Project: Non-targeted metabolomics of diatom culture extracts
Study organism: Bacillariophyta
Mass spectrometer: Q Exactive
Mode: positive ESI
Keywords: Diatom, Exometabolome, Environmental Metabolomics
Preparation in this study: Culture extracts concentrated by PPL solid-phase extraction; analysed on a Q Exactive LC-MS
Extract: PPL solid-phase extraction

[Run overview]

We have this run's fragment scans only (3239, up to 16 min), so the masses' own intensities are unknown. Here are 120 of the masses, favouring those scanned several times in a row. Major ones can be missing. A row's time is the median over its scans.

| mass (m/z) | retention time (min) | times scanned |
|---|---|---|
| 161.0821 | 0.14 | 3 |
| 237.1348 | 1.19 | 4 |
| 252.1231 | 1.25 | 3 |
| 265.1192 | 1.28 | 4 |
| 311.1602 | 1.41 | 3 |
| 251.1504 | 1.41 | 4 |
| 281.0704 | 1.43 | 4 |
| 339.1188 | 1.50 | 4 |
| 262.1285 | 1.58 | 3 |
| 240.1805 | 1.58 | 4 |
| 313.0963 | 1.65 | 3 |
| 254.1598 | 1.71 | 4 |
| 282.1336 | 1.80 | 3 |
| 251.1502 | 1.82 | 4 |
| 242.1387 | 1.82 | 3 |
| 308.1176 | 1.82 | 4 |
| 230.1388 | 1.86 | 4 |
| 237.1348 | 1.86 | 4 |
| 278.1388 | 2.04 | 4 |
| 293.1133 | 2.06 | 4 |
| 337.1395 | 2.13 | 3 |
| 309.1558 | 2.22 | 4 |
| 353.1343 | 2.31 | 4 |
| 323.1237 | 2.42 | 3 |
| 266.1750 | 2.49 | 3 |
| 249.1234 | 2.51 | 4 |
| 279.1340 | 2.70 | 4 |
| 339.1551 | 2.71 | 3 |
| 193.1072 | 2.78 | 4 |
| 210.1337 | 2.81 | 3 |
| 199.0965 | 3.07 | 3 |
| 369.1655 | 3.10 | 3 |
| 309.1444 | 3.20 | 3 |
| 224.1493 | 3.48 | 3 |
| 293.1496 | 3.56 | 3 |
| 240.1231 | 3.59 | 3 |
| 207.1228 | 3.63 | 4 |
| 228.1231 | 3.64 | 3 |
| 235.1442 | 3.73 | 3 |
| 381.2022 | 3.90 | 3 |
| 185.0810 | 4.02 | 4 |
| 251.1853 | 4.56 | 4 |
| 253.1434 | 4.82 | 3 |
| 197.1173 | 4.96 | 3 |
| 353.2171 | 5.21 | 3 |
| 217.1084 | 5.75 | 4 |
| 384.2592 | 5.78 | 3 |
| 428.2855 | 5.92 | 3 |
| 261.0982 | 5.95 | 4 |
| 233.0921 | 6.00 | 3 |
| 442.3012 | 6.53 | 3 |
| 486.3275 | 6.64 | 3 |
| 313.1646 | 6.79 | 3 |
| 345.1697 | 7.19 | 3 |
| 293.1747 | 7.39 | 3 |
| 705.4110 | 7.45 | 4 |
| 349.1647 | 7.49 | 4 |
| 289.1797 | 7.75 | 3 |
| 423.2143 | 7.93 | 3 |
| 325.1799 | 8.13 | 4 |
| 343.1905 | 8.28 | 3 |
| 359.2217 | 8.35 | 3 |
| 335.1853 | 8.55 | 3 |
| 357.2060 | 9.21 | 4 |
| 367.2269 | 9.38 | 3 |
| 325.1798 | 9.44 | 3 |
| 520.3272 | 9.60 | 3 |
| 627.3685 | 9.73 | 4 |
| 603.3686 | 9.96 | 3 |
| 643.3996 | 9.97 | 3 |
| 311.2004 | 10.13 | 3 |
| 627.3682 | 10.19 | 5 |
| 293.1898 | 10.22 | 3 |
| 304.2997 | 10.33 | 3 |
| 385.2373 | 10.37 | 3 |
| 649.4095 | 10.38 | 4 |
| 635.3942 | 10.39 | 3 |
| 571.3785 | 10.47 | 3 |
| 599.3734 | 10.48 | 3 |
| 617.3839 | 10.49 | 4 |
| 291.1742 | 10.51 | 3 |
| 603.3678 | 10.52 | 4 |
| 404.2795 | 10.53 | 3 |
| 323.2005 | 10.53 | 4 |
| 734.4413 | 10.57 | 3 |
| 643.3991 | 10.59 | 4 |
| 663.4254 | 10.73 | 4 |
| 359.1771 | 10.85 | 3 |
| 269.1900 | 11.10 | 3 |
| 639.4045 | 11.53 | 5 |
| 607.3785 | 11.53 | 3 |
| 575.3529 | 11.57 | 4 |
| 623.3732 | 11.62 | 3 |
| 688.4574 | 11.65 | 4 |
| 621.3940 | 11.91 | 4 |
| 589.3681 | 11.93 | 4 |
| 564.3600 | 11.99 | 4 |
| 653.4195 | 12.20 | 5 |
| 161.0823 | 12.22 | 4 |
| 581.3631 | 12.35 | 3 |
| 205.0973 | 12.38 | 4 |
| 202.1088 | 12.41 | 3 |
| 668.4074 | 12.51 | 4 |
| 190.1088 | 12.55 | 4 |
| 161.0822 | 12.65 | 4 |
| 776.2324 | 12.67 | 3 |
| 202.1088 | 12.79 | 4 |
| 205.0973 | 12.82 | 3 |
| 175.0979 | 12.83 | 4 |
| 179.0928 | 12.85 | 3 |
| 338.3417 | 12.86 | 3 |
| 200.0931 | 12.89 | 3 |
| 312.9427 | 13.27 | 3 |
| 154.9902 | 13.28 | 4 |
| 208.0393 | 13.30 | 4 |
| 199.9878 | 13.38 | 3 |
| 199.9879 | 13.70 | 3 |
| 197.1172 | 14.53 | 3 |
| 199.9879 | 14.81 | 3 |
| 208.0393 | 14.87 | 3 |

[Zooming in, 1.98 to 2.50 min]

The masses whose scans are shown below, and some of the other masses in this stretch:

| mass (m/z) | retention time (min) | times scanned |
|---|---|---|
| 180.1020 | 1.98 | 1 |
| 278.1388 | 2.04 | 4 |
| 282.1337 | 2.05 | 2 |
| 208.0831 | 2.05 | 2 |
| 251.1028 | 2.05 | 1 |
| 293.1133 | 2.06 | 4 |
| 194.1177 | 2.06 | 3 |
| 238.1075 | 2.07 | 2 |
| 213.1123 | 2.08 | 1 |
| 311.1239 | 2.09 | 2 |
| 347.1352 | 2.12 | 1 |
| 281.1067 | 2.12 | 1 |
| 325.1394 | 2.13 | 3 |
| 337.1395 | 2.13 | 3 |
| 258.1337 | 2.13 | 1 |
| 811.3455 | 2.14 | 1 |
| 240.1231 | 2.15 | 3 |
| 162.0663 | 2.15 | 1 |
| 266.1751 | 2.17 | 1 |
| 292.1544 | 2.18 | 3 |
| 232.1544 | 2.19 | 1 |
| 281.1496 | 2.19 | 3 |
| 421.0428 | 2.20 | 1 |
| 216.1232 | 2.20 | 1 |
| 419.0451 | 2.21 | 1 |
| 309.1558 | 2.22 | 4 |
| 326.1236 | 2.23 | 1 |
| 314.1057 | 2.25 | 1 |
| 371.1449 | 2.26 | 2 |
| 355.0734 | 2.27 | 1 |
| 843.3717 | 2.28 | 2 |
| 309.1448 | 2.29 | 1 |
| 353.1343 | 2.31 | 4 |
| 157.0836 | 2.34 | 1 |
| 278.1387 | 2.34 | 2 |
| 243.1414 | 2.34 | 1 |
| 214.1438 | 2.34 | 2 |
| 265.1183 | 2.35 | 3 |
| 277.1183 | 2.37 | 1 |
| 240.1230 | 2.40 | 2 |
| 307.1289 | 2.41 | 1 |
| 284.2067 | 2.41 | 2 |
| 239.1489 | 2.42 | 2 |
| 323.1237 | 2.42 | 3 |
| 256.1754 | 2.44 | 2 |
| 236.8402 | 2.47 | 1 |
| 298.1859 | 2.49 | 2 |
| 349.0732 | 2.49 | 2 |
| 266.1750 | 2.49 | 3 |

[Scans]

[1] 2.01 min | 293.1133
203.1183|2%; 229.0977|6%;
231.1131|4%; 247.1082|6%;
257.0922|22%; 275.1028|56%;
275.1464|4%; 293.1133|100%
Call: Composition C14H17N2O5+; not identified further.
Peak formulas, by exact mass: 229.0977 C13H13N2O2+ (loss of CH2O2 + H2O) | 231.1131 C13H15N2O2+ (loss of CH2O3) | 247.1082 C13H15N2O3+ (loss of CH2O2) | 257.0922 C14H13N2O3+ (loss of 2 H2O) | 275.1028 C14H15N2O4+ (loss of H2O) | 293.1133 C14H17N2O5+ precursor

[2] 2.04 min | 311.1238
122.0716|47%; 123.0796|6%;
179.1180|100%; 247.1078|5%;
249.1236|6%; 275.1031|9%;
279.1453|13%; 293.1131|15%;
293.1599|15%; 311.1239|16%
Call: Likely formula C14H18N2O6 ([M+H]+, ion C14H19N2O6+).
Peak formulas, by exact mass: 179.1180 C10H15N2O+ | 247.1078 C13H15N2O3+ (loss of CH2O2 + H2O) | 249.1236 C13H17N2O3+ (loss of CH2O3) | 275.1031 C14H15N2O4+ (loss of 2 H2O) | 293.1131 C14H17N2O5+ (loss of H2O) | 311.1239 C14H19N2O6+ precursor

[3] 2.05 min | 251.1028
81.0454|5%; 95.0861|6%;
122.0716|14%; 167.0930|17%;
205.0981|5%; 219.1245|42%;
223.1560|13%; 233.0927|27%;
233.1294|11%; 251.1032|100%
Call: Ion formula probably C12H15N2O4+.

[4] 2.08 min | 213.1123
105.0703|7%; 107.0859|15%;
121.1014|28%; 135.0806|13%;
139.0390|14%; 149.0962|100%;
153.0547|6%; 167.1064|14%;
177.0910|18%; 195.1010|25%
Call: Likely formula C11H16O4 ([M+H]+, ion C11H17O4+).
Peak formulas, by exact mass: 105.0703 C8H9+ | 107.0859 C8H11+ | 139.0390 C7H7O3+ (loss of C4H10O) | 153.0547 C8H9O3+ (loss of C3H8O) | 167.1064 C10H15O2+ (loss of CH2O2) | 177.0910 C11H13O2+ (loss of 2 H2O) | 195.1010 C11H15O3+ (loss of H2O)

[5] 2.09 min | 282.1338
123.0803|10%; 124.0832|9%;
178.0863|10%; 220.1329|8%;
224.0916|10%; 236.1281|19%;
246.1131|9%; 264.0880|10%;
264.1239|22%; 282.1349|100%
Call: Likely formula C14H19NO5 ([M+H]+, ion C14H20NO5+).
Peak formulas, by exact mass: 178.0863 C10H12NO2+ | 220.1329 C13H18NO2+ (loss of CH2O3) | 224.0916 C11H14NO4+ (loss of C3H6O) | 236.1281 C13H18NO3+ (loss of CH2O2) | 246.1131 C14H16NO3+ (loss of 2 H2O) | 264.1239 C14H18NO4+ (loss of H2O) | 282.1349 C14H20NO5+ precursor

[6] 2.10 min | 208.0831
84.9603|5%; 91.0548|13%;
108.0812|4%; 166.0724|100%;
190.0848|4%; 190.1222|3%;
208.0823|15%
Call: Likely formula C8H9N5O2 ([M+H]+, ion C8H10N5O2+). Likely class: Imidazopyrimidines.
Chance of each structure for C8H9N5O2 [M+H]+: 0.17 N-(9-methyl-6-oxo-1H-purin-2-yl)acetamide, CC(=O)Nc1nc2c(ncn2C)c(=O)[nH]1 | 0.83 other
Peak formulas, by exact mass: 166.0724 C6H8N5O+ (loss of C2H2O) | 208.0823 C8H10N5O2+ precursor

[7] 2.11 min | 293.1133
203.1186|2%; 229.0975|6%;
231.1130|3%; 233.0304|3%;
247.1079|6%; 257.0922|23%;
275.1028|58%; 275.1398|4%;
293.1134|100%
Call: Appears at about the same time as scan 2, and together they fit one molecule, C14H18N2O6, as [M+H]+ there and [M+H-H2O]+ here. The ion is then C14H17N2O5+.
Peak formulas, by exact mass: 229.0975 C13H13N2O2+ (loss of CH2O2 + H2O) | 231.1130 C13H15N2O2+ (loss of CH2O3) | 247.1079 C13H15N2O3+ (loss of CH2O2) | 257.0922 C14H13N2O3+ (loss of 2 H2O) | 275.1028 C14H15N2O4+ (loss of H2O) | 293.1134 C14H17N2O5+ precursor

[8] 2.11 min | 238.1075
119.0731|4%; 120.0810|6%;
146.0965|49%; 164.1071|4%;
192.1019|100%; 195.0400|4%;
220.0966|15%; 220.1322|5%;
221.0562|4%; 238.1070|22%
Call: Likely formula C12H15NO4 ([M+H]+, ion C12H16NO4+). Likely class: Carboxylic acids and derivatives.
Peak formulas, by exact mass: 120.0810 C8H10N+ | 146.0965 C10H12N+ (loss of C2H4O4) | 192.1019 C11H14NO2+ (loss of CH2O2) | 220.0966 C12H14NO3+ (loss of H2O) | 238.1070 C12H16NO4+ precursor

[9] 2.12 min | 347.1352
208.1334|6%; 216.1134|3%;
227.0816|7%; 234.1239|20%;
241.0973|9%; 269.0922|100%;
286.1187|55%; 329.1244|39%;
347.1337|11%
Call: Likely formula C16H18N4O5 ([M+H]+, ion C16H19N4O5+).
Peak formulas, by exact mass: 227.0816 C13H11N2O2+ | 234.1239 C12H16N3O2+ | 241.0973 C14H13N2O2+ | 269.0922 C15H13N2O3+ (loss of CH6N2O2) | 286.1187 C15H16N3O3+ (loss of CH3NO2) | 329.1244 C16H17N4O4+ (loss of H2O) | 347.1337 C16H19N4O5+ precursor

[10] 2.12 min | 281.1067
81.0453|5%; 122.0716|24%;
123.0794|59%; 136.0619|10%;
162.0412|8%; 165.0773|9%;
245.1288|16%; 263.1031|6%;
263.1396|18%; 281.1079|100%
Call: Ion formula probably C12H17N4O2S+.
Chance of each structure: 0.37 Cc1ncc(Cn2c(C)c(CCO)sc2=O)c(N)n1 as [M+H]+ | 0.09 Cc1ncc(C[n+]2csc(C(O)CO)c2C)c(N)n1 as [M]+ | 0.54 other
Peak formulas, by exact mass: 81.0453 C4H5N2+ | 122.0716 C6H8N3+ | 165.0773 C7H9N4O+ | 281.1079 C12H17N4O2S+ precursor

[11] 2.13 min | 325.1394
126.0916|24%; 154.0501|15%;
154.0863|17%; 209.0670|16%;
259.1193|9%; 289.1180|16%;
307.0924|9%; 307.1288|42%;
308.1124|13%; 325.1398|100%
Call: Likely formula C15H20N2O6 ([M+H]+, ion C15H21N2O6+).
Peak formulas, by exact mass: 126.0916 C7H12NO+ | 154.0501 C7H8NO3+ | 154.0863 C8H12NO2+ | 289.1180 C15H17N2O4+ (loss of 2 H2O) | 307.1288 C15H19N2O5+ (loss of H2O) | 308.1124 C15H18NO6+ (loss of NH3) | 325.1398 C15H21N2O6+ precursor

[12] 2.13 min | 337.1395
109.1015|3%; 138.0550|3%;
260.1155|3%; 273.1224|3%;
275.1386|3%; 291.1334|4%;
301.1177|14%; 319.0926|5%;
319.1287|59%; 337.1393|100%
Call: Likely formula C16H20N2O6 ([M+H]+, ion C16H21N2O6+).
Peak formulas, by exact mass: 109.1015 C8H13+ | 138.0550 C7H8NO2+ | 275.1386 C15H19N2O3+ (loss of CH2O3) | 291.1334 C15H19N2O4+ (loss of CH2O2) | 301.1177 C16H17N2O4+ (loss of 2 H2O) | 319.1287 C16H19N2O5+ (loss of H2O) | 337.1393 C16H21N2O6+ precursor

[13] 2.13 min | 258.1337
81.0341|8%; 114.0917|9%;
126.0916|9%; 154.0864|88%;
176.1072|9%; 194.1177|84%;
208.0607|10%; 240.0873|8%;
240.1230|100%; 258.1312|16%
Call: Likely formula C12H19NO5 ([M+H]+, ion C12H20NO5+).
Peak formulas, by exact mass: 81.0341 C5H5O+ | 114.0917 C6H12NO+ | 126.0916 C7H12NO+ | 154.0864 C8H12NO2+ | 176.1072 C11H14NO+ | 194.1177 C11H16NO2+ (loss of CH2O2 + H2O) | 240.1230 C12H18NO4+ (loss of H2O) | 258.1312 C12H20NO5+ precursor

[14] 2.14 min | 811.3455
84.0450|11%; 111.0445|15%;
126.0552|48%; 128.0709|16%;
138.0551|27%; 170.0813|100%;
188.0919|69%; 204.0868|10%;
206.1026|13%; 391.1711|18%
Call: By mass alone: 170.0813 C8H12NO3+, 138.0551 C7H8NO2+, 128.0709 C6H10NO2+, 126.0552 C6H8NO2+, 111.0445 C6H7O2+. No formula scored well. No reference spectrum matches.

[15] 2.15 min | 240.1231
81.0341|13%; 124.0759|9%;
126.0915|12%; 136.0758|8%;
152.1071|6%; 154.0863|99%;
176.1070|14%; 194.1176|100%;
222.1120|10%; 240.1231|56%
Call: Comes out with scan 13, and together they fit one molecule, C12H19NO5, as [M+H]+ there and [M+H-H2O]+ here. So this ion is probably C12H18NO4+.
Peak formulas, by exact mass: 81.0341 C5H5O+ | 124.0759 C7H10NO+ | 126.0915 C7H12NO+ | 136.0758 C8H10NO+ | 152.1071 C9H14NO+ (loss of C3H4O3) | 154.0863 C8H12NO2+ (loss of C4H6O2) | 176.1070 C11H14NO+ (loss of CH2O2 + H2O) | 194.1176 C11H16NO2+ (loss of CH2O2) | 222.1120 C12H16NO3+ (loss of H2O) | 240.1231 C12H18NO4+ precursor

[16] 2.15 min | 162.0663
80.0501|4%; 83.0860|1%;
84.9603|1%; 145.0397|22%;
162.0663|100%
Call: Composition C8H8N3O+; not identified further.
Chance of each structure for C8H7N3O [M+H]+: 0.47 2-Amino-3H-quinazolin-4-one, Nc1nc2ccccc2c(=O)[nH]1 | 0.53 other
Peak formulas, by exact mass: 80.0501 C5H6N+ (loss of C3H2N2O) | 145.0397 C8H5N2O+ (loss of NH3) | 162.0663 C8H8N3O+ precursor

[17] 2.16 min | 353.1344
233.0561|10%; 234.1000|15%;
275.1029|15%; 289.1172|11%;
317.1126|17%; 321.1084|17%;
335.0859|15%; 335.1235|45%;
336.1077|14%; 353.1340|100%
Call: Composition C16H21N2O7+; not identified further.
Peak formulas, by exact mass: 233.0561 C11H9N2O4+ | 234.1000 C12H14N2O3+• | 275.1029 C14H15N2O4+ (loss of C2H6O3) | 317.1126 C16H17N2O5+ (loss of 2 H2O) | 321.1084 C15H17N2O6+ (loss of CH4O) | 335.1235 C16H19N2O6+ (loss of H2O) | 336.1077 C16H18NO7+ (loss of NH3) | 353.1340 C16H21N2O7+ precursor

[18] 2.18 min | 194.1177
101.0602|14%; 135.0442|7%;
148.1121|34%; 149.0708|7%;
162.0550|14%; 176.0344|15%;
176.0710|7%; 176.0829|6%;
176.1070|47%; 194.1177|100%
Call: Likely formula C11H15NO2 ([M+H]+, ion C11H16NO2+).
Peak formulas, by exact mass: 101.0602 C5H9O2+ (loss of C6H7N) | 135.0442 C8H7O2+ (loss of C3H9N) | 148.1121 C10H14N+ (loss of CH2O2) | 176.0829 C11H12O2+• | 176.1070 C11H14NO+ (loss of H2O) | 194.1177 C11H16NO2+ precursor

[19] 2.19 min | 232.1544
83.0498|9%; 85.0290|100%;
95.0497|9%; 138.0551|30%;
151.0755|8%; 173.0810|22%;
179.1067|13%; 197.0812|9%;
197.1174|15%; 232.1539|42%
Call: [M+H]+ of CAR 4:0, C11H21NO4 (rule-based lipid annotation).
Peak formulas, by exact mass: 83.0498 C5H7O+ | 85.0290 C4H5O2+ | 95.0497 C6H7O+ | 151.0755 C9H11O2+ | 173.0810 C8H13O4+ (loss of C3H9N) | 179.1067 C11H15O2+ (loss of 2 H2O + NH3) | 197.1174 C11H17O3+ (loss of H2O + NH3) | 232.1539 C11H22NO4+ precursor

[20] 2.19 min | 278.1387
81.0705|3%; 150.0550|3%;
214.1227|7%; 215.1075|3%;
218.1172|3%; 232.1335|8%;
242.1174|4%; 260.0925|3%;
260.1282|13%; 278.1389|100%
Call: Likely formula C15H19NO4 ([M+H]+, ion C15H20NO4+).
Peak formulas, by exact mass: 81.0705 C6H9+ | 150.0550 C8H8NO2+ | 214.1227 C14H16NO+ (loss of CH2O2 + H2O) | 215.1075 C14H15O2+ (loss of CH5NO2) | 218.1172 C13H16NO2+ (loss of C2H4O2) | 232.1335 C14H18NO2+ (loss of CH2O2) | 242.1174 C15H16NO2+ (loss of 2 H2O) | 260.1282 C15H18NO3+ (loss of H2O) | 278.1389 C15H20NO4+ precursor

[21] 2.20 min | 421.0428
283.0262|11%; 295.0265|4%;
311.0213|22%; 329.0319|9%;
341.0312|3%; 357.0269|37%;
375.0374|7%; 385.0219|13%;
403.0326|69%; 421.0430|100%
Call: Reads as iron adduct ion (FeC14H21O11+).

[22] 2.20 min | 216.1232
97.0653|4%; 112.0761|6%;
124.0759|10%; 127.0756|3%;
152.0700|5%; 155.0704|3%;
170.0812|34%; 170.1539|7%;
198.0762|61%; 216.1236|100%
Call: Composition C10H18NO4+; not identified further.

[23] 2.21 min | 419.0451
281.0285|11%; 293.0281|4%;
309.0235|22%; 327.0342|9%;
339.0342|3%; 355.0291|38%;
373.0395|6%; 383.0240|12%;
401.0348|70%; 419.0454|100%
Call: Precursor loses H2O to 401.0348, 2 H2O to 383.0240, CH2O2 + H2O to 355.0291. Candidate ion formulas, none certain: C19H17O7P2+ 0.82; C15H20BrN2O7+ 0.15. Under C19H17O7P2+: fragments: 401.0348 C19H15O6P2+, 383.0240 C19H13O5P2+, 373.0395 C18H15O5P2+, 355.0291 C18H13O4P2+, 339.0342 C18H13O3P2+, 327.0342 C17H13O3P2+. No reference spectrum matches.

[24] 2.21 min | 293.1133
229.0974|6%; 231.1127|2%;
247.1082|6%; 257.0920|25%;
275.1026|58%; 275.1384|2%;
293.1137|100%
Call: Appears at about the same time as scan 2, and together they fit one molecule, C14H18N2O6, as [M+H]+ there and [M+H-H2O]+ here. That would make the ion C14H17N2O5+.
Peak formulas, by exact mass: 229.0974 C13H13N2O2+ (loss of CH2O2 + H2O) | 247.1082 C13H15N2O3+ (loss of CH2O2) | 257.0920 C14H13N2O3+ (loss of 2 H2O) | 275.1026 C14H15N2O4+ (loss of H2O) | 293.1137 C14H17N2O5+ precursor

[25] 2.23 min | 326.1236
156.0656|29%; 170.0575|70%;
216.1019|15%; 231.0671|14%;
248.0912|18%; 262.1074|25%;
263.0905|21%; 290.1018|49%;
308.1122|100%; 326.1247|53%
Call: Likely formula C15H19NO7 ([M+H]+, ion C15H20NO7+).
Peak formulas, by exact mass: 156.0656 C7H10NO3+ | 170.0575 C8H10O4+• | 216.1019 C13H14NO2+ | 248.0912 C13H14NO4+ (loss of C2H6O3) | 262.1074 C14H16NO4+ (loss of CH2O2 + H2O) | 263.0905 C14H15O5+ (loss of CH5NO2) | 290.1018 C15H16NO5+ (loss of 2 H2O) | 308.1122 C15H18NO6+ (loss of H2O) | 326.1247 C15H20NO7+ precursor

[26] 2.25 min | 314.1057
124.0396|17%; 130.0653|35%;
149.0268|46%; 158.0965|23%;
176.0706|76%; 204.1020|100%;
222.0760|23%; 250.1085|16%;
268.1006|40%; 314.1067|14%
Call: Likely formula C14H19NO5S ([M+H]+, ion C14H20NO5S+).
Peak formulas, by exact mass: 124.0396 C6H6NO2+ | 130.0653 C9H8N+ | 149.0268 C5H9O3S+ | 158.0965 C11H12N+ | 176.0706 C10H10NO2+ | 204.1020 C12H14NO2+ | 222.0760 C11H12NO4+ (loss of C3H8OS) | 268.1006 C13H18NO3S+ (loss of CH2O2) | 314.1067 C14H20NO5S+ precursor

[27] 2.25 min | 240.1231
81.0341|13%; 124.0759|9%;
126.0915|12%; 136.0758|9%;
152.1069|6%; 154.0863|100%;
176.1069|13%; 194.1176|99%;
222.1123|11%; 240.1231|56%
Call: Comes out with scan 13, and the two masses fit one molecule, C12H19NO5, as [M+H]+ there and [M+H-H2O]+ here. That would make the ion C12H18NO4+.
Peak formulas, by exact mass: 81.0341 C5H5O+ | 124.0759 C7H10NO+ | 126.0915 C7H12NO+ | 136.0758 C8H10NO+ | 152.1069 C9H14NO+ (loss of C3H4O3) | 154.0863 C8H12NO2+ (loss of C4H6O2) | 176.1069 C11H14NO+ (loss of CH2O2 + H2O) | 194.1176 C11H16NO2+ (loss of CH2O2) | 222.1123 C12H16NO3+ (loss of H2O) | 240.1231 C12H18NO4+ precursor

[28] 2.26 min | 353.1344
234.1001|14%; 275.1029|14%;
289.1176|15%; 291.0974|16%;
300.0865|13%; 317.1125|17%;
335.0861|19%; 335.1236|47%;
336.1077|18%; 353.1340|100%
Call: Composition C16H21N2O7+; not identified further.
Peak formulas, by exact mass: 234.1001 C12H14N2O3+• | 275.1029 C14H15N2O4+ (loss of C2H6O3) | 289.1176 C15H17N2O4+ (loss of CH2O2 + H2O) | 291.0974 C14H15N2O5+ (loss of C2H6O2) | 300.0865 C16H14NO5+ (loss of 2 H2O + NH3) | 317.1125 C16H17N2O5+ (loss of 2 H2O) | 335.1236 C16H19N2O6+ (loss of H2O) | 336.1077 C16H18NO7+ (loss of NH3) | 353.1340 C16H21N2O7+ precursor

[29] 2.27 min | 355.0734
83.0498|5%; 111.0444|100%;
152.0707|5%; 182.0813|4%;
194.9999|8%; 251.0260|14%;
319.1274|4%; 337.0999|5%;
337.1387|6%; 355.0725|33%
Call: By mass alone: 111.0444 C6H7O2+. Candidate ion formulas, none certain: C9H15N4O11+ 0.25. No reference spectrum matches.

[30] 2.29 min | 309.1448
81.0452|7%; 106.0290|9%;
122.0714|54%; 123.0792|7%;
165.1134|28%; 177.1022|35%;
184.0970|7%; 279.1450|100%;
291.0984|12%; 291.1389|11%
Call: Composition C15H21N2O5+; not identified further. This scan alone may not settle the call.

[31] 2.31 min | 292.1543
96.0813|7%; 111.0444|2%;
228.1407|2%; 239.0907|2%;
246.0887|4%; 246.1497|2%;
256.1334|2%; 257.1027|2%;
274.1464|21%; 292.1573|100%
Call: Precursor loses 2 H2O to 256.1334, CH2O2 to 246.1497. By mass alone: 111.0444 C6H7O2+. No formula scored well. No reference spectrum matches.

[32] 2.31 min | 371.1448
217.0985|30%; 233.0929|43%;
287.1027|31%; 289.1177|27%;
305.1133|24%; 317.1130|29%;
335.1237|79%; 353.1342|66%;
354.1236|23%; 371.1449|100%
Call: Ion formula probably C16H23N2O8+.
Peak formulas, by exact mass: 233.0929 C12H13N2O3+ | 287.1027 C15H15N2O4+ | 289.1177 C15H17N2O4+ | 305.1133 C15H17N2O5+ | 317.1130 C16H17N2O5+ (loss of 3 H2O) | 335.1237 C16H19N2O6+ (loss of 2 H2O) | 353.1342 C16H21N2O7+ (loss of H2O) | 371.1449 C16H23N2O8+ precursor

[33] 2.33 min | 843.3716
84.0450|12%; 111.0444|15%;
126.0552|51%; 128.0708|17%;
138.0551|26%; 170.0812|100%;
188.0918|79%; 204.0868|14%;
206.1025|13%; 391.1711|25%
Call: By mass alone: 170.0812 C8H12NO3+, 138.0551 C7H8NO2+, 128.0708 C6H10NO2+, 126.0552 C6H8NO2+, 111.0444 C6H7O2+. No formula scored well. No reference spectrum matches.

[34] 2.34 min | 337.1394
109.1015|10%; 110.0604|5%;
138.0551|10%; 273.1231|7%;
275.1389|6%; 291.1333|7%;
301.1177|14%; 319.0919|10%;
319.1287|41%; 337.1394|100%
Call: Likely formula C16H20N2O6 ([M+H]+, ion C16H21N2O6+).
Peak formulas, by exact mass: 109.1015 C8H13+ | 110.0604 C6H8NO+ | 138.0551 C7H8NO2+ | 273.1231 C15H17N2O3+ (loss of CH2O2 + H2O) | 275.1389 C15H19N2O3+ (loss of CH2O3) | 291.1333 C15H19N2O4+ (loss of CH2O2) | 301.1177 C16H17N2O4+ (loss of 2 H2O) | 319.1287 C16H19N2O5+ (loss of H2O) | 337.1394 C16H21N2O6+ precursor

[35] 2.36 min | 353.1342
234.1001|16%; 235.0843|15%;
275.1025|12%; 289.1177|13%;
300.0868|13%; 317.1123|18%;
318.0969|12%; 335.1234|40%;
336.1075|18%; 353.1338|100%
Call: Composition C16H21N2O7+; not identified further.
Peak formulas, by exact mass: 234.1001 C12H14N2O3+• | 235.0843 C12H13NO4+• | 275.1025 C14H15N2O4+ (loss of C2H6O3) | 289.1177 C15H17N2O4+ (loss of CH2O2 + H2O) | 300.0868 C16H14NO5+ (loss of 2 H2O + NH3) | 317.1123 C16H17N2O5+ (loss of 2 H2O) | 318.0969 C16H16NO6+ (loss of H2O + NH3) | 335.1234 C16H19N2O6+ (loss of H2O) | 336.1075 C16H18NO7+ (loss of NH3) | 353.1338 C16H21N2O7+ precursor

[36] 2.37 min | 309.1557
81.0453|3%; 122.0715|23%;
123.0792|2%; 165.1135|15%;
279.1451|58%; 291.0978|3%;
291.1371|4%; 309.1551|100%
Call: Ion formula probably C14H21N4O4+.
Peak formulas, by exact mass: 81.0453 C4H5N2+ | 122.0715 C6H8N3+ | 165.1135 C8H13N4+ | 279.1451 C13H19N4O3+ (loss of CH2O) | 309.1551 C14H21N4O4+ precursor

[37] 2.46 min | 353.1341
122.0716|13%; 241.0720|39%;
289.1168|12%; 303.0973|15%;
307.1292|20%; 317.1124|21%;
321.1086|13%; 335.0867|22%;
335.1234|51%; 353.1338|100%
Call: Ion formula probably C16H21N2O7+.
Peak formulas, by exact mass: 303.0973 C15H15N2O5+ | 307.1292 C15H19N2O5+ (loss of CH2O2) | 317.1124 C16H17N2O5+ (loss of 2 H2O) | 321.1086 C15H17N2O6+ (loss of CH4O) | 335.1234 C16H19N2O6+ (loss of H2O) | 353.1338 C16H21N2O7+ precursor

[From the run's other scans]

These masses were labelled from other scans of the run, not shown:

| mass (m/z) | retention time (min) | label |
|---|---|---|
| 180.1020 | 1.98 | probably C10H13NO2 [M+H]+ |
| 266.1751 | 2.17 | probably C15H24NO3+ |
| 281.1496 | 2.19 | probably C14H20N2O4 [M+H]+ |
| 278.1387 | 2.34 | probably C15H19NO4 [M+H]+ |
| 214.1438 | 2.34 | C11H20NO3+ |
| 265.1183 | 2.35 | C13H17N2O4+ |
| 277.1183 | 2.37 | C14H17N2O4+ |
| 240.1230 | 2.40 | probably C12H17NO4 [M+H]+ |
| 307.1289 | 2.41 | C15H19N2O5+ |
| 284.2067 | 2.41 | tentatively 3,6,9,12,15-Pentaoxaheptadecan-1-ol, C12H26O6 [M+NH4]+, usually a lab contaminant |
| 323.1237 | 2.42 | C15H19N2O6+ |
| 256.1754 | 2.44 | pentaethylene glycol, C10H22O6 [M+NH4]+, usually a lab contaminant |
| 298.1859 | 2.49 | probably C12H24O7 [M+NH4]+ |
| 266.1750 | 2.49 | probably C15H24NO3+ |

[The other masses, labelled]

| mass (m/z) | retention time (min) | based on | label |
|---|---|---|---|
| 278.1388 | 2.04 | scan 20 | probably C15H19NO4 [M+H]+ |
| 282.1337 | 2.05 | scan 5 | probably C14H19NO5 [M+H]+ |
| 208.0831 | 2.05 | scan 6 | probably C8H9N5O2 [M+H]+ |
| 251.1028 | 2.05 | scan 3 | tentatively C12H15N2O4+ |
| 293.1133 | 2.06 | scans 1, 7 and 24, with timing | probably [M+H-H2O]+ of the molecule that gives 311.1239 (C14H18N2O6) |
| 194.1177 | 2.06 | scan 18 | probably C11H15NO2 [M+H]+ |
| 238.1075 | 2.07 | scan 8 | probably C12H15NO4 [M+H]+ |
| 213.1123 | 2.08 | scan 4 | probably C11H16O4 [M+H]+ |
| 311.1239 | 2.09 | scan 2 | probably C14H18N2O6 [M+H]+ |
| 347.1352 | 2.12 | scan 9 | probably C16H18N4O5 [M+H]+ |
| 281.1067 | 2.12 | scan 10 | tentatively C12H17N4O2S+ |
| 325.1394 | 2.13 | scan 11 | probably C15H20N2O6 [M+H]+ |
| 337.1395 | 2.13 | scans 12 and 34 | probably C16H20N2O6 [M+H]+ |
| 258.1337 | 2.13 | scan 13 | probably C12H19NO5 [M+H]+ |
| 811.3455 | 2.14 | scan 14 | not assigned |
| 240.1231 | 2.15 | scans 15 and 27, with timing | probably [M+H-H2O]+ of the molecule that gives 258.1337 (C12H19NO5) |
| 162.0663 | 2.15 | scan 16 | C8H8N3O+ |
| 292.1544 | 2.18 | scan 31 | not assigned |
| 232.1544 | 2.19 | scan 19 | CAR 4:0, C11H21NO4 [M+H]+ |
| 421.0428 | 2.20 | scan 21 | probably an iron adduct ion |
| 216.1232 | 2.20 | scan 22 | probably C10H18NO4+ |
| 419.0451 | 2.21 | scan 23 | not assigned |
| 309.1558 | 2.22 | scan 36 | tentatively C14H21N4O4+ |
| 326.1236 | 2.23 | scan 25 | probably C15H19NO7 [M+H]+ |
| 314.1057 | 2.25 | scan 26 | probably C14H19NO5S [M+H]+ |
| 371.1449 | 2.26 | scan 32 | tentatively C16H23N2O8+ |
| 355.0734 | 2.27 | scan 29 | not assigned |
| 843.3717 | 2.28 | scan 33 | not assigned |
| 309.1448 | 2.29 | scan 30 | probably C15H21N2O5+ |
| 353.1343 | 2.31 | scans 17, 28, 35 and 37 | C16H21N2O7+ |
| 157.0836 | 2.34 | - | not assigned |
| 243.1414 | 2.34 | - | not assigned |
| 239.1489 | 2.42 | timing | probably [M+H]+ of the molecule that gives 256.1754 (pentaethylene glycol), usually a lab contaminant |
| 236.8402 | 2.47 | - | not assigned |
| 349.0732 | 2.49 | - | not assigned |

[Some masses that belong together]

- At 2.09 min, 2 masses probably come from one molecule, C14H18N2O6: 311.1239 [M+H]+ and 293.1133 [M+H-H2O]+.
- At 2.13 min, 2 masses probably come from one molecule, C12H19NO5: 258.1337 [M+H]+ and 240.1231 [M+H-H2O]+.
- At 2.44 min, 2 masses probably come from one molecule, pentaethylene glycol (C10H22O6), usually a lab contaminant: 256.1754 [M+NH4]+ and 239.1489 [M+H]+.